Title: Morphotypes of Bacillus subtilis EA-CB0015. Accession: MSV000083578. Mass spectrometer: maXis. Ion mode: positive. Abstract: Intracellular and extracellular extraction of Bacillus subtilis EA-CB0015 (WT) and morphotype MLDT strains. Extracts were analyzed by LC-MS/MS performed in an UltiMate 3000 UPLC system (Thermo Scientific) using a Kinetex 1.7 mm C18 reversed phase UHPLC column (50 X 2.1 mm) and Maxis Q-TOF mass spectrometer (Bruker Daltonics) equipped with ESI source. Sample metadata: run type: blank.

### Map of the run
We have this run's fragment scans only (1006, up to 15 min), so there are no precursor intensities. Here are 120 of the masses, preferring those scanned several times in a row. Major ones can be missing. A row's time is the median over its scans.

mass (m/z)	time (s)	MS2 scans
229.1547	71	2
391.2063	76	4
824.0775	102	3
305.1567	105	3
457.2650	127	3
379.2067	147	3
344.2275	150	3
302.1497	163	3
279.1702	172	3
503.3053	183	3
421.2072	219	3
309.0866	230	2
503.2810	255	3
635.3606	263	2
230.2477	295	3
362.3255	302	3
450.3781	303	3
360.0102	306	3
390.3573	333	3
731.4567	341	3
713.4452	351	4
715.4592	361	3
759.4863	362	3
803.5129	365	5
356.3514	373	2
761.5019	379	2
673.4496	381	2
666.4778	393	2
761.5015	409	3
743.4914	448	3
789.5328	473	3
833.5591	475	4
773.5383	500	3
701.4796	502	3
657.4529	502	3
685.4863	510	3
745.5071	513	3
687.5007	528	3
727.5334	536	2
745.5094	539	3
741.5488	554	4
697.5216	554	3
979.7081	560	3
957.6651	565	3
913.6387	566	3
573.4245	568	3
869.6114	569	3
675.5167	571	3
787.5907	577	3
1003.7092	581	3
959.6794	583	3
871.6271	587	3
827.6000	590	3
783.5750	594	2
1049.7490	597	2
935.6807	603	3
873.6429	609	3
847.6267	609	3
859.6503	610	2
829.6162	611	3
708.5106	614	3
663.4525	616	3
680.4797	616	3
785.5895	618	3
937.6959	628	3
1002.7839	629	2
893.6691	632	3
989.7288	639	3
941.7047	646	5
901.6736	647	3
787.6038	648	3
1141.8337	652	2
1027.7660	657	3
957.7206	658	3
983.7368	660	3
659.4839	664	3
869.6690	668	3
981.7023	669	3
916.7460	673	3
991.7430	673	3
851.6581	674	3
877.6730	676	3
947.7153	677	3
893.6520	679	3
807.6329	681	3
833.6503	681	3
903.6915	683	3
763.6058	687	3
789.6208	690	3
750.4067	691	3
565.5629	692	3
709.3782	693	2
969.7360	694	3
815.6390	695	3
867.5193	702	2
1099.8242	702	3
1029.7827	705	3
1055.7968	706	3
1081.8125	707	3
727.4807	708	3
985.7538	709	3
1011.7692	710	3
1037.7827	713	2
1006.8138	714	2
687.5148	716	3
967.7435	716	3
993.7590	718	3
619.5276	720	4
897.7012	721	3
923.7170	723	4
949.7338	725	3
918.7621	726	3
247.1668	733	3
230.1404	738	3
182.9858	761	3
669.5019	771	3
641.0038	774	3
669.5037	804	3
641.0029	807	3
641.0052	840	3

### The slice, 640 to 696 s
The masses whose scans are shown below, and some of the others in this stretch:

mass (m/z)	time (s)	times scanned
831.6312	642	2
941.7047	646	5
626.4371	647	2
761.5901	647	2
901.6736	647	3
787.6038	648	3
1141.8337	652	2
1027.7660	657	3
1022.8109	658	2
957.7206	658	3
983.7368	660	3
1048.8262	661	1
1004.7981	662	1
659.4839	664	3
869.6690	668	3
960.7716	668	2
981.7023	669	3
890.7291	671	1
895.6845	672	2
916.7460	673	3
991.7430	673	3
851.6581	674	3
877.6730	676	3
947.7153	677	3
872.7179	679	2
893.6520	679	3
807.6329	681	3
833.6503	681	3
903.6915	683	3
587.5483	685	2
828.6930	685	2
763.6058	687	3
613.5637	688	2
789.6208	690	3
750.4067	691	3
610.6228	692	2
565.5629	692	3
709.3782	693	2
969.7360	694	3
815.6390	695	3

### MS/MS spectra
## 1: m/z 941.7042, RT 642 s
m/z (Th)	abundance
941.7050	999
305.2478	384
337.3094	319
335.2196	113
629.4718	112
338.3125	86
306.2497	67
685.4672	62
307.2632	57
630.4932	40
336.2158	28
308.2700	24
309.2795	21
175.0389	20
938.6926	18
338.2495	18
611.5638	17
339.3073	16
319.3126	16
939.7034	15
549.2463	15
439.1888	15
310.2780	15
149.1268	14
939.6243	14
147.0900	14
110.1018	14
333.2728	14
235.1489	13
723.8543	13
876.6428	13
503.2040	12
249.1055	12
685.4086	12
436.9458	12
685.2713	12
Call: Likely formula C55H98O10 ([M+Na]+, ion C55H98NaO10+). Estimated probability 0.81. Likely class: Glycerolipids. A better scan would help confirm this.
Fragment ions:
  m/z 175.0389 C10H7O3+
  m/z 339.3073 C25H39+
  m/z 611.5638 C38H75O5+
  m/z 629.4718 C37H66NaO6+
  m/z 685.4672 C39H66NaO8+

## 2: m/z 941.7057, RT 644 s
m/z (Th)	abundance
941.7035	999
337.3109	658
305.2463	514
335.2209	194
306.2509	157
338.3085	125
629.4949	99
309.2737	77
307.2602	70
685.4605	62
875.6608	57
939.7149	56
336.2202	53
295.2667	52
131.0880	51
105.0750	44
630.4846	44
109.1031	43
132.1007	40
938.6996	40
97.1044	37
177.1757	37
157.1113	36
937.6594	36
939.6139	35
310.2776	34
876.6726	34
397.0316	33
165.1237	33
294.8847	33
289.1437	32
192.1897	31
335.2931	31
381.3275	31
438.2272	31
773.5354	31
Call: Likely formula C55H98O10 ([M+Na]+, ion C55H98NaO10+). Estimated probability 0.83. Likely class: Glycerolipids. A better scan would help confirm this.
Fragment ions:
  m/z 295.2667 C19H35O2+
  m/z 307.2602 C18H36NaO2+
  m/z 941.7035 C55H98NaO10+ (precursor)

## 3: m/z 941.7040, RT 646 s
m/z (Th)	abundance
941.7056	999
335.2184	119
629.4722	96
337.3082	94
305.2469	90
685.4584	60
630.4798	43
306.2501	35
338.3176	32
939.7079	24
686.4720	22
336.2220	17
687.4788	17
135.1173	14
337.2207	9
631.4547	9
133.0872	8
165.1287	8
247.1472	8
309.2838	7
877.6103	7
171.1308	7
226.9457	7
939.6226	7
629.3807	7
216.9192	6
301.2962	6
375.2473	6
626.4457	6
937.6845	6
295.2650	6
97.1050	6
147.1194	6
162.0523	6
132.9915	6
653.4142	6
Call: Likely formula C55H98O10 ([M+Na]+, ion C55H98NaO10+). Estimated probability 0.83. Likely class: Glycerolipids. A better scan would help confirm this.
Fragment ions:
  m/z 135.1173 C10H15+
  m/z 165.1287 C11H17O+
  m/z 295.2650 C19H35O2+
  m/z 335.2184 C18H32NaO4+
  m/z 629.4722 C37H66NaO6+
  m/z 941.7056 C55H98NaO10+ (precursor)

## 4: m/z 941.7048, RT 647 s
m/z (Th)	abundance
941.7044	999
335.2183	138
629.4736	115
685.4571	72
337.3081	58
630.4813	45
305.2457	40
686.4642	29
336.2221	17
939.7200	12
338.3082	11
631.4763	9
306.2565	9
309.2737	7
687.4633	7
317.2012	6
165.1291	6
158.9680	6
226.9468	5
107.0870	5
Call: Likely formula C55H98O10 ([M+Na]+, ion C55H98NaO10+). Estimated probability 0.85. Likely class: Glycerolipids.
Fragment ions:
  m/z 165.1291 C11H17O+
  m/z 335.2183 C18H32NaO4+
  m/z 941.7044 C55H98NaO10+ (precursor)

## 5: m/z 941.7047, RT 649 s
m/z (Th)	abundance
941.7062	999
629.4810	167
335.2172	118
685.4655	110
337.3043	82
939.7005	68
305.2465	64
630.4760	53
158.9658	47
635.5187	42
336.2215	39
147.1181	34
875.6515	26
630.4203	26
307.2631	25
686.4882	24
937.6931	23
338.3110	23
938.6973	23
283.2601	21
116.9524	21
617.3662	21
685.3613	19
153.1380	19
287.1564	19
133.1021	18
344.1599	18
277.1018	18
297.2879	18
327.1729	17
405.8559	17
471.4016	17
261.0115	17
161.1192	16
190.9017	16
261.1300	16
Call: Likely formula C55H98O10 ([M+Na]+, ion C55H98NaO10+). Estimated probability 0.83. Likely class: Glycerolipids. A better scan would help confirm this.
Fragment ions:
  m/z 133.1021 C10H13+
  m/z 147.1181 C11H15+
  m/z 335.2172 C18H32NaO4+
  m/z 617.3662 C33H54NaO9+
  m/z 635.5187 C37H72NaO6+
  m/z 685.4655 C39H66NaO8+
  m/z 941.7062 C55H98NaO10+ (precursor)

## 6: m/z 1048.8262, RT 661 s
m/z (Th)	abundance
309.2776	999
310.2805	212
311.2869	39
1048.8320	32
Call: Ion formula probably C58H114NO14+. Estimated probability 0.67.
Candidates for C58H110O14 [M+NH4]+, with the chance of each:
  CCCCCCCCC=CCCCCCCCC(=O)OCCOCCOCCOCCOCCOCCOCCOCCOCCOCCOCCOC(=O)CCCCCCCC=CCCCCCCCC (in silico), p=0.20
  not listed, p=0.80
Fragment ions:
  m/z 309.2776 C20H37O2+
  m/z 1048.8320 C58H114NO14+ (precursor)

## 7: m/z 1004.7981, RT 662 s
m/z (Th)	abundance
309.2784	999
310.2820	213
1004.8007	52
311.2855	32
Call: Likely formula C56H106O13 ([M+NH4]+, ion C56H110NO13+). Estimated probability 0.76.
Candidates for C56H106O13 [M+NH4]+, with the chance of each:
  CCCCCCCCC=CCCCCCCCC(=O)OCCOCCOCCOCCOCCOCCOCCOCCOCCOCCOC(=O)CCCCCCCC=CCCCCCCCC (in silico), p=0.14
  not listed, p=0.86
Fragment ions:
  m/z 309.2784 C20H37O2+
  m/z 1004.8007 C56H110NO13+ (precursor)

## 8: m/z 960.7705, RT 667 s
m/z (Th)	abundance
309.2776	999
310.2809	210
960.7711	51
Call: [M+NH4]+ of C54H102O12; probably CCCCCCCCC=CCCCCCCCC(=O)OCCOCCOCCOCCOCCOCCOCCOCCOCCOC(=O)CCCCCCCC=CCCCCCCCC or a near isomer. Estimated probability 0.75.
Fragment ions:
  m/z 309.2776 C20H37O2+
  m/z 960.7711 C54H106NO12+ (precursor)

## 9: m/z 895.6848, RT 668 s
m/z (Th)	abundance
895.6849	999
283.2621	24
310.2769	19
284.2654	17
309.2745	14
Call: Ion formula probably C50H96NaO11+. This ion alone may not settle the call. Estimated probability 0.69.
Fragment ions:
  m/z 283.2621 C18H35O2+
  m/z 309.2745 C18H38NaO2+
  m/z 895.6849 C50H96NaO11+ (precursor)

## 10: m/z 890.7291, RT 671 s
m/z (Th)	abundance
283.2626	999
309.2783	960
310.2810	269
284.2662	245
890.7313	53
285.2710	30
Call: Likely formula C50H96O11 ([M+NH4]+, ion C50H100NO11+). Estimated probability 0.71.
Candidates for C50H96O11 [M+NH4]+, with the chance of each:
  CCCCCCCCC=CCCCCCCCC(=O)OCCOCCOCCOCCOCCOCCOCCOCCOC(=O)CCCCCCCCCCCCCCC (in silico), p=0.20
  not listed, p=0.80
Fragment ions:
  m/z 283.2626 C18H35O2+
  m/z 309.2783 C20H37O2+
  m/z 890.7313 C50H100NO11+ (precursor)

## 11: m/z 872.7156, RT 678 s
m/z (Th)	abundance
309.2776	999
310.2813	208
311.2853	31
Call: [M+NH4]+ of C50H94O10; probably CCCCCCCCC=CCCCCCCCC(=O)OCCOCCOCCOCCOCCOCCOCCOC(=O)CCCCCCCC=CCCCCCCCC or a near isomer. Estimated probability 0.78.
Fragment ions:
  m/z 309.2776 C20H37O2+

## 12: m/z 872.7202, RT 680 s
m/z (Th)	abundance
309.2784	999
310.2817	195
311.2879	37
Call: [M+NH4]+ of C50H94O10; probably CCCCCCCCC=CCCCCCCCC(=O)OCCOCCOCCOCCOCCOCCOCCOC(=O)CCCCCCCC=CCCCCCCCC or a near isomer. Estimated probability 0.78.
Fragment ions:
  m/z 309.2784 C20H37O2+

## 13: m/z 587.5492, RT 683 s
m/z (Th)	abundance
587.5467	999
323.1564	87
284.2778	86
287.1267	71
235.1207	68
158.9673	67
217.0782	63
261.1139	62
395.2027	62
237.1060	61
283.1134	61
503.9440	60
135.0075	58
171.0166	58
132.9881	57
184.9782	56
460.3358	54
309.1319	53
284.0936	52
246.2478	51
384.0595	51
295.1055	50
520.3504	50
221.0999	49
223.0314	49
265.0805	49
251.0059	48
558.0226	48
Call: Composition C36H72N2NaO2+; not identified further. This ion alone may not settle the call.

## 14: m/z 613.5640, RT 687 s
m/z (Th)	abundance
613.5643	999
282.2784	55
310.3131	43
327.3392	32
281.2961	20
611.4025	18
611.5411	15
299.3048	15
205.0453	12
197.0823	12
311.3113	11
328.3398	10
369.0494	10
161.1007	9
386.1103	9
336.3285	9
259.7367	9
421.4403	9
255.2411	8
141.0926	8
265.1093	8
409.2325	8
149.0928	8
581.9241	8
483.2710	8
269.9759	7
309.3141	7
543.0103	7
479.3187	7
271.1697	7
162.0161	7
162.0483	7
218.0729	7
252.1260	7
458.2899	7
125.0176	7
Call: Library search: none. Tentative formulas, best first: C40H73N2O2+ 0.11. By mass alone: 141.0926 C8H13O2+.

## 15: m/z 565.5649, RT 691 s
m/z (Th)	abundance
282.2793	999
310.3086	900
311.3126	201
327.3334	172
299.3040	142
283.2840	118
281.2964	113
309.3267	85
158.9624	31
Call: [M+H]+ of C36H72N2O2; probably N-[2-(hexadecanoylamino)ethyl]octadecanamide, CCCCCCCCCCCCCCCCCC(=O)NCCNC(=O)CCCCCCCCCCCCCCC or a near isomer. Estimated probability 0.73. Likely class: Fatty Acyls.
Fragment ions:
  m/z 281.2964 C18H37N2+
  m/z 282.2793 C18H36NO+
  m/z 299.3040 C18H39N2O+
  m/z 309.3267 C20H41N2+
  m/z 310.3086 C20H40NO+

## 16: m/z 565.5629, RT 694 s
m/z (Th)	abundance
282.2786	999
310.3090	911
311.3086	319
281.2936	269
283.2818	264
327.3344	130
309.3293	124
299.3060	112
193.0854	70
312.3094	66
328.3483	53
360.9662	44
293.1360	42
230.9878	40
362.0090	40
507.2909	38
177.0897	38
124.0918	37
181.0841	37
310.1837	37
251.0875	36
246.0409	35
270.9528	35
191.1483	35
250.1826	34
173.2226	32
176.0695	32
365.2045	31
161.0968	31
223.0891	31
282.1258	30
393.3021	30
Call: [M+H]+ of C36H72N2O2; probably N-[2-(hexadecanoylamino)ethyl]octadecanamide, CCCCCCCCCCCCCCCCCC(=O)NCCNC(=O)CCCCCCCCCCCCCCC or a near isomer. Estimated probability 0.71.
Fragment ions:
  m/z 281.2936 C18H37N2+
  m/z 282.2786 C18H36NO+
  m/z 299.3060 C18H39N2O+
  m/z 309.3293 C20H41N2+
  m/z 310.3090 C20H40NO+
  m/z 311.3086 C19H39N2O+

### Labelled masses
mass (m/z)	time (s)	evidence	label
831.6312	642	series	likely an ethoxylated polymer, in a series with steps of C2H4O
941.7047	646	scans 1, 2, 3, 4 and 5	probably C55H98O10 [M+Na]+
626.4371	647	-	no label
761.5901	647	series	likely an ethoxylated polymer, in a series with steps of C2H4O
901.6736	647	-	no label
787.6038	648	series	likely an ethoxylated polymer, in a series with steps of C2H4O
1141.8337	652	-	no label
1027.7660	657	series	likely an ethoxylated polymer, in a series with steps of C2H4O
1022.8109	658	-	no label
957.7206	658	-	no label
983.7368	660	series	likely an ethoxylated polymer, in a series with steps of C2H4O
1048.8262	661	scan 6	tentatively C58H114NO14+
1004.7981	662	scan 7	probably C56H106O13 [M+NH4]+
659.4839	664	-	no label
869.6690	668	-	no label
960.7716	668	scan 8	likely CCCCCCCCC=CCCCCCCCC(=O)OCCOCCOCCOCCOCCOCCOCCOCCOCCOC(=O)CCCCCCCC=CCCCCCCCC or an isomer, C54H102O12 [M+NH4]+, usually a lab contaminant
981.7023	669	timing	probably [M+K]+ of the molecule that gives 960.7716 (C54H102O12), usually a lab contaminant
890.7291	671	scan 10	probably C50H96O11 [M+NH4]+
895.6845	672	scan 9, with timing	probably [M+Na]+ of the molecule that gives 890.7291 (C50H96O11)
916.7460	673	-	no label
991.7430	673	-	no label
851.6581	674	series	likely an ethoxylated polymer, in a series with steps of C2H4O
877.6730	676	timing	probably [M+Na]+ of the molecule that gives 872.7179 (C50H94O10), usually a lab contaminant
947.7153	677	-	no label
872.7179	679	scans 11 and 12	likely CCCCCCCCC=CCCCCCCCC(=O)OCCOCCOCCOCCOCCOCCOCCOC(=O)CCCCCCCC=CCCCCCCCC or an isomer, C50H94O10 [M+NH4]+, usually a lab contaminant
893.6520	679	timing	probably [M+K]+ of the molecule that gives 872.7179 (C50H94O10), usually a lab contaminant
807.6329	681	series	likely an ethoxylated polymer, in a series with steps of C2H4O
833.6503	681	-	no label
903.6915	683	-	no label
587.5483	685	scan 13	probably C36H72N2NaO2+
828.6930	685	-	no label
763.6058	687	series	likely an ethoxylated polymer, in a series with steps of C2H4O
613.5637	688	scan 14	no label
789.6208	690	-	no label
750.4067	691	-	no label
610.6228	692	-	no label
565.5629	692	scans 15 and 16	likely N-[2-(hexadecanoylamino)ethyl]octadecanamide or an isomer, C36H72N2O2 [M+H]+, usually a lab contaminant
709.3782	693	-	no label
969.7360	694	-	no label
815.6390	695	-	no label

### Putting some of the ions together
- At 668 s, 2 masses probably come from one molecule, likely CCCCCCCCC=CCCCCCCCC(=O)OCCOCCOCCOCCOCCOCCOCCOCCOCCOC(=O)CCCCCCCC=CCCCCCCCC or an isomer (C54H102O12), usually a lab contaminant: 960.7716 [M+NH4]+ and 981.7023 [M+K]+.
- At 671 s, 2 masses probably come from one molecule, C50H96O11: 890.7291 [M+NH4]+ and 895.6845 [M+Na]+.
- At 679 s, 3 masses probably come from one molecule, likely CCCCCCCCC=CCCCCCCCC(=O)OCCOCCOCCOCCOCCOCCOCCOC(=O)CCCCCCCC=CCCCCCCCC or an isomer (C50H94O10), usually a lab contaminant: 872.7179 [M+NH4]+, 877.6730 [M+Na]+ and 893.6520 [M+K]+.